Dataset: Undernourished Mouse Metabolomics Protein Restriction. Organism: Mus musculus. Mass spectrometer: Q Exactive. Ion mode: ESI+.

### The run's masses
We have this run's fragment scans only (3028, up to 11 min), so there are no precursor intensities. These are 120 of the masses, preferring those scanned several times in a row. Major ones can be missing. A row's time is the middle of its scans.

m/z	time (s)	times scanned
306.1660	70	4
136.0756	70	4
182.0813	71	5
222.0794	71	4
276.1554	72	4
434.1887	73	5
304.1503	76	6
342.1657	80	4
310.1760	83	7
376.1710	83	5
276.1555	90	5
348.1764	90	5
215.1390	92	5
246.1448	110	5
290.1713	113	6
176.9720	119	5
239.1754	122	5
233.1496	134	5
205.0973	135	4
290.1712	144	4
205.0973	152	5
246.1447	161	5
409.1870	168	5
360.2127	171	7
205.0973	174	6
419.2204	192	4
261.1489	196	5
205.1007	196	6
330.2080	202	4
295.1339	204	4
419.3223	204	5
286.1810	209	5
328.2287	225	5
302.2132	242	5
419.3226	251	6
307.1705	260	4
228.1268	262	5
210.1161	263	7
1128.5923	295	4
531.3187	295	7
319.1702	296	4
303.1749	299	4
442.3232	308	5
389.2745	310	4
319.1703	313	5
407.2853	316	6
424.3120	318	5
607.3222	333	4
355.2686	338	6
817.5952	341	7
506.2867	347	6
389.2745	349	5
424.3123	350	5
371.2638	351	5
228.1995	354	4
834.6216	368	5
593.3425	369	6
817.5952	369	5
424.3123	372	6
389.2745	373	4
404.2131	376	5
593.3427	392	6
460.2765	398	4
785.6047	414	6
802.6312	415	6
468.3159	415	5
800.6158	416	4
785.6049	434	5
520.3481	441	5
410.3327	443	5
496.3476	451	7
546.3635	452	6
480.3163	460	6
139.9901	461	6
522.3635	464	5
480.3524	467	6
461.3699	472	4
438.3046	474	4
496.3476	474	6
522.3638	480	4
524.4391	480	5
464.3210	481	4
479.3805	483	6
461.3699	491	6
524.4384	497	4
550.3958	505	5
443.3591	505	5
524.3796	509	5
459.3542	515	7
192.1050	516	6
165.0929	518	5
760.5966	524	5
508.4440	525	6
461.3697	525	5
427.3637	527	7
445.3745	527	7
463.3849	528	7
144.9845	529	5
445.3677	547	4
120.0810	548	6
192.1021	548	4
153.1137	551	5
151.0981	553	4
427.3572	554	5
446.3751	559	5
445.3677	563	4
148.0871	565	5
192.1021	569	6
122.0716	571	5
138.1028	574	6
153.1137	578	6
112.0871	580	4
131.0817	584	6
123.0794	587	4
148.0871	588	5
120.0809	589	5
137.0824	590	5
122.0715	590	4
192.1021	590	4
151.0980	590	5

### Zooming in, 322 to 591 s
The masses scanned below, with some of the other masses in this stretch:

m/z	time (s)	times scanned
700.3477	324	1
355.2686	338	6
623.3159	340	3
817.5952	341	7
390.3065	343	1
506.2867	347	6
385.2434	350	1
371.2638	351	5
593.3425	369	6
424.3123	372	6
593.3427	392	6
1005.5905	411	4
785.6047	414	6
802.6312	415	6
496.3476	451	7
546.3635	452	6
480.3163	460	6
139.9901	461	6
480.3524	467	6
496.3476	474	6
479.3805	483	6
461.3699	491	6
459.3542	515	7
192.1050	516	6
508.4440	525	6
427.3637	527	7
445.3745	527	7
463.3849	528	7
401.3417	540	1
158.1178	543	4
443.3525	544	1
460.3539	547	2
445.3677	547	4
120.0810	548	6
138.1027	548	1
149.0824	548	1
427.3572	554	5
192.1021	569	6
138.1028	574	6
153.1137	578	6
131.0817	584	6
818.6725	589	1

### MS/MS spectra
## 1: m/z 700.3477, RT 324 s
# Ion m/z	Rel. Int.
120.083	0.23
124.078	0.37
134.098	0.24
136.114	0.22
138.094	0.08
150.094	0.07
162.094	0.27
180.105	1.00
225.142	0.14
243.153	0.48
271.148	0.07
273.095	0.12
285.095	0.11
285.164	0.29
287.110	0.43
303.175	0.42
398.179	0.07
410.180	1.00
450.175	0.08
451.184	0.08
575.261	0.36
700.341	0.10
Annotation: No formula scored well. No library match.

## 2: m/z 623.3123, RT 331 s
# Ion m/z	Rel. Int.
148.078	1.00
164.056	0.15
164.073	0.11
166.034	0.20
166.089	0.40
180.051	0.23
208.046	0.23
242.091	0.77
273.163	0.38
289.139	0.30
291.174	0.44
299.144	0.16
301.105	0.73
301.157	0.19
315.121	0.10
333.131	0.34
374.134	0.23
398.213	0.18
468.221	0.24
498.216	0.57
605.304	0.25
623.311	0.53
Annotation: Formula only (level 4): C28H43FN8O5S, [M+H]+.
Annotated peaks:
166.089 C6H16NO2S+
180.051 C6H6N5O2+
208.046 C7H6N5O3+
498.216 C25H32N5O4S+
605.304 C28H42FN8O4S+
623.311 precursor

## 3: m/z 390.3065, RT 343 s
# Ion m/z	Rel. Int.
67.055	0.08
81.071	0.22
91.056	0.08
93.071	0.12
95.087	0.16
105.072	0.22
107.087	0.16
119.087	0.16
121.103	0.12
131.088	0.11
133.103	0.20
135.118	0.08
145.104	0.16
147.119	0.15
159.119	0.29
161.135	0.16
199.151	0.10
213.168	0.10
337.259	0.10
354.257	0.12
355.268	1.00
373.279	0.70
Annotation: Precursor loses NH3 to 373.279, H2O + NH3 to 355.268. No formula scored well. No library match.

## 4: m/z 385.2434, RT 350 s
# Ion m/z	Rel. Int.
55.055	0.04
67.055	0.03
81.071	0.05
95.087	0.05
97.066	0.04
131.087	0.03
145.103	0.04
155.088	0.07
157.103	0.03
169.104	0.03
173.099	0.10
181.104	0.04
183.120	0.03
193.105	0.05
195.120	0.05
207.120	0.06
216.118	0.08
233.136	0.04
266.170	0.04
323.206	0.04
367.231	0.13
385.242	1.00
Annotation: Precursor loses H2O to 367.231. No formula scored well. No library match.

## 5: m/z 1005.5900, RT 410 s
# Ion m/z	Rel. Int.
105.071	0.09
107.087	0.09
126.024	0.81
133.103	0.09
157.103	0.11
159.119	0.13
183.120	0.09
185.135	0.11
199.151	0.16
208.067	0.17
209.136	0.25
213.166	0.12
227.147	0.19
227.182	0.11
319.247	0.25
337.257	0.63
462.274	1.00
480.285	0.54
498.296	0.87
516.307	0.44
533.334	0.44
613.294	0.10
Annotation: Probably LPC 16:2, C24H46NO7P, as [2M+Na]+. Another ion of the same compound would help confirm this.
Annotated peaks:
319.247 C17H35O5+
337.257 C17H37O6+

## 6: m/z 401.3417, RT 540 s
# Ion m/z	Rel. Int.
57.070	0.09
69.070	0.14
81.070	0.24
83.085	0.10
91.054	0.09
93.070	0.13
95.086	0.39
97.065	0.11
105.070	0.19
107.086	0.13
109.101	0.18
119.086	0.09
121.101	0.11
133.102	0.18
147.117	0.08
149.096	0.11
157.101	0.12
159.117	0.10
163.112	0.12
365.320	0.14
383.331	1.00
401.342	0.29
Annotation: Ion formula C27H45O2+; adduct and structure open. Class: Steroids and steroid derivatives.
Annotated peaks:
57.070 C4H9+
69.070 C5H9+
81.070 C6H9+
83.085 C6H11+
91.054 C7H7+
93.070 C7H9+
95.086 C7H11+
97.065 C6H9O+
105.070 C8H9+
107.086 C8H11+
109.101 C8H13+
119.086 C9H11+
121.101 C9H13+
133.102 C10H13+
147.117 C11H15+
149.096 C10H13O+
157.101 C12H13+
159.117 C12H15+
163.112 C11H15O+
365.320 C27H41+
383.331 C27H43O+
401.342 precursor

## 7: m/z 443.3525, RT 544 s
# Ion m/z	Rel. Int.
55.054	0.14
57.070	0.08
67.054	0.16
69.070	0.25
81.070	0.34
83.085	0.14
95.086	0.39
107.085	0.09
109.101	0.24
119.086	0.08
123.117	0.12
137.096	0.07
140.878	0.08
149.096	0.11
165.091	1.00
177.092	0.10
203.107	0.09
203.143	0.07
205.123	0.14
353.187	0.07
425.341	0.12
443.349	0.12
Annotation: Ion formula C29H47O3+; adduct and structure open. Class: Prenol lipids.
Annotated peaks:
55.054 C4H7+
57.070 C4H9+
67.054 C5H7+
69.070 C5H9+
81.070 C6H9+
83.085 C6H11+
95.086 C7H11+
107.085 C8H11+
109.101 C8H13+
119.086 C9H11+
123.117 C9H15+
137.096 C9H13O+
149.096 C10H13O+
165.091 C10H13O2+
177.092 C11H13O2+
203.107 C13H15O2+
203.143 C14H19O+
205.123 C13H17O2+
425.341 C29H45O2+
443.349 precursor

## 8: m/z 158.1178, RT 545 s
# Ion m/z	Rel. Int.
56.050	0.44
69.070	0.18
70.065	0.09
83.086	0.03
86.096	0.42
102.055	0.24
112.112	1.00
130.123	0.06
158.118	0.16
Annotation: Likely formula C8H15NO2 ([M+H]+, ion C8H16NO2+). Class: Carboxylic acids and derivatives.
Possible structures for C8H15NO2 [M+H]+ (probability):
2-(ethenylamino)-4-methylpentanoic acid, C=CNC(CC(C)C)C(=O)O (0.13)
2-methyl-4-(2-methylpropyl)-1,3-oxazolidin-5-one, CC(C)CC1NC(C)OC1=O (0.04)
something else (0.83)
Annotated peaks:
56.050 C3H6N+
69.070 C5H9+
70.065 C4H8N+
86.096 C5H12N+
102.055 C4H8NO2+
112.112 C7H14N+
130.123 C7H16NO+
158.118 precursor

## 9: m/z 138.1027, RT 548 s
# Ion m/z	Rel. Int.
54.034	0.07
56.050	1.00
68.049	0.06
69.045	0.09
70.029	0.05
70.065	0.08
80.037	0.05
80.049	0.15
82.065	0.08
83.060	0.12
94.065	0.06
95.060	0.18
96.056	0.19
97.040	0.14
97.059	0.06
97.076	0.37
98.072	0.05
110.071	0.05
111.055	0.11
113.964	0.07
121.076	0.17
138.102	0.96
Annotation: Ion formula C7H12N3+; adduct and structure open.
Annotated peaks:
54.034 C3H4N+
56.050 C3H6N+
68.049 C4H6N+
69.045 C3H5N2+
70.065 C4H8N+
80.049 C5H6N+
82.065 C5H8N+
83.060 C4H7N2+
94.065 C6H8N+
95.060 C5H7N2+
96.056 C4H6N3+
97.076 C5H9N2+
98.072 C4H8N3+
110.071 C5H8N3+
121.076 C7H9N2+
138.102 precursor

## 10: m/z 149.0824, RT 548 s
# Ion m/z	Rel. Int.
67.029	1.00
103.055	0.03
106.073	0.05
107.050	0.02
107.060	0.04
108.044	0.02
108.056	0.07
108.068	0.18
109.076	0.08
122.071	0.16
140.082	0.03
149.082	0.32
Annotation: Ion formula C7H9N4+; adduct and structure open.
Annotated peaks:
67.029 C3H3N2+
108.056 C5H6N3+
108.068 C6H8N2+•
109.076 C6H9N2+
122.071 C6H8N3+
149.082 precursor

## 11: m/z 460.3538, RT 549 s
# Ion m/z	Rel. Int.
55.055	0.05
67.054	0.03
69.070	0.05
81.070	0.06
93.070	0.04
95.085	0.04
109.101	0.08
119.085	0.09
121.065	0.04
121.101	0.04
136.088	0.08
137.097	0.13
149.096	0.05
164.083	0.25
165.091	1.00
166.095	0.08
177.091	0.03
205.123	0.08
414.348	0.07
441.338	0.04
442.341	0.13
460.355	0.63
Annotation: Level 4: C27H45N3O3 | [M+H]+.
Annotated peaks:
55.055 C4H7+
69.070 C5H9+
81.070 C6H9+
93.070 C7H9+
109.101 C8H13+
119.085 C9H11+
121.065 C8H9O+
137.097 C9H13O+
149.096 C10H13O+
164.083 C10H12O2+•
165.091 C10H13O2+
205.123 C13H17O2+
414.348 C26H44N3O+
442.341 C27H44N3O2+
460.355 precursor

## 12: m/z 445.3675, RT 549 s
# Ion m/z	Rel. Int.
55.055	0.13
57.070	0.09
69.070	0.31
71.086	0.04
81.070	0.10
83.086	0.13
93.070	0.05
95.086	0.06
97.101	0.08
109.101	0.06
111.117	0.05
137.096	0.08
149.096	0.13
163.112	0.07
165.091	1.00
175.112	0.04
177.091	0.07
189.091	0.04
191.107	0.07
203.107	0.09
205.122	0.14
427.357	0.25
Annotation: Ion formula C29H49O3+; adduct and structure open. Class: Prenol lipids.
Annotated peaks:
55.055 C4H7+
57.070 C4H9+
69.070 C5H9+
71.086 C5H11+
81.070 C6H9+
83.086 C6H11+
93.070 C7H9+
95.086 C7H11+
97.101 C7H13+
109.101 C8H13+
111.117 C8H15+
137.096 C9H13O+
149.096 C10H13O+
163.112 C11H15O+
165.091 C10H13O2+
175.112 C12H15O+
177.091 C11H13O2+
191.107 C12H15O2+
203.107 C13H15O2+
205.122 C13H17O2+
427.357 C29H47O2+

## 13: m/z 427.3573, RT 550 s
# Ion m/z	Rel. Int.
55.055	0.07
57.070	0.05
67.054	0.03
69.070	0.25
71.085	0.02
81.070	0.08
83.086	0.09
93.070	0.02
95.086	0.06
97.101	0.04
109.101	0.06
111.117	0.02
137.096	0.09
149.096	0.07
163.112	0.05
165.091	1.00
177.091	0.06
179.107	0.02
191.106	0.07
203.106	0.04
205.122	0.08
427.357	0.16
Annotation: Ion formula C29H47O2+; adduct and structure open. Class: Prenol lipids.
Annotated peaks:
55.055 C4H7+
57.070 C4H9+
69.070 C5H9+
81.070 C6H9+
83.086 C6H11+
95.086 C7H11+
109.101 C8H13+
137.096 C9H13O+
149.096 C10H13O+
163.112 C11H15O+
165.091 C10H13O2+
177.091 C11H13O2+
191.106 C12H15O2+
205.122 C13H17O2+
427.357 precursor

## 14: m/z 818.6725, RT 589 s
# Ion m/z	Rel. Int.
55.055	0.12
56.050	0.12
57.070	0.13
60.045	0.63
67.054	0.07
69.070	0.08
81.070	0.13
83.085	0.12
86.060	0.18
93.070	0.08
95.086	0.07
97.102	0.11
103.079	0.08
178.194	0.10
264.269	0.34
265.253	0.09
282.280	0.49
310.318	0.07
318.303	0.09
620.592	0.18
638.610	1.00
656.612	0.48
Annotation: Ion formula C46H92NO10+; adduct and structure open. Class: Sphingolipids.
Annotated peaks:
55.055 C4H7+
56.050 C3H6N+
57.070 C4H9+
60.045 C2H6NO+
67.054 C5H7+
69.070 C5H9+
81.070 C6H9+
83.085 C6H11+
86.060 C4H8NO+
93.070 C7H9+
95.086 C7H11+
97.102 C7H13+
264.269 C18H34N+
265.253 C18H33O+
282.280 C18H36NO+
656.612 C44H80O3+•

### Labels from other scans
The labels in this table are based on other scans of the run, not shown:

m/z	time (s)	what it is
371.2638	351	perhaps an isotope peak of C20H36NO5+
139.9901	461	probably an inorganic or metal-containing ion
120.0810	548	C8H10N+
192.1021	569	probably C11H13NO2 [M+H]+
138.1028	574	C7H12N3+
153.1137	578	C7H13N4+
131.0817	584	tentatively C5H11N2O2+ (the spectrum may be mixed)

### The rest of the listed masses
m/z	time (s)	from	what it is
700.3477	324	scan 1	not assigned
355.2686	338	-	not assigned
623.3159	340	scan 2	probably C28H43FN8O5S [M+H]+
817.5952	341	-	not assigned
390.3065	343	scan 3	not assigned
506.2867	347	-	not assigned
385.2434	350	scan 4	not assigned
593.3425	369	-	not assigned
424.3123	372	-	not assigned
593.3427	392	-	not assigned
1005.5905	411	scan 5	likely LPC 16:2, C24H46NO7P [2M+Na]+
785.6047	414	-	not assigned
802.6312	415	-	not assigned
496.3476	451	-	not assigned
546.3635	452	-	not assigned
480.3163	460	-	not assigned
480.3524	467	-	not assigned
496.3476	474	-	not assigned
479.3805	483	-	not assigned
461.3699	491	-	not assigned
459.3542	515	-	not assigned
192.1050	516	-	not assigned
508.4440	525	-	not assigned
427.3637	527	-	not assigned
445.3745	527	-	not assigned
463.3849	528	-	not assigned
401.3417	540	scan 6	C27H45O2+
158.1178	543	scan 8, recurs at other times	probably C8H15NO2 [M+H]+ (perhaps background, or a peak's tail)
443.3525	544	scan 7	C29H47O3+
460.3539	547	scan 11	probably C27H45N3O3 [M+H]+
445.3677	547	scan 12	C29H49O3+
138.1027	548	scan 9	C7H12N3+
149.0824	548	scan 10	C7H9N4+
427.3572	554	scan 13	C29H47O2+
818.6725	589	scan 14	C46H92NO10+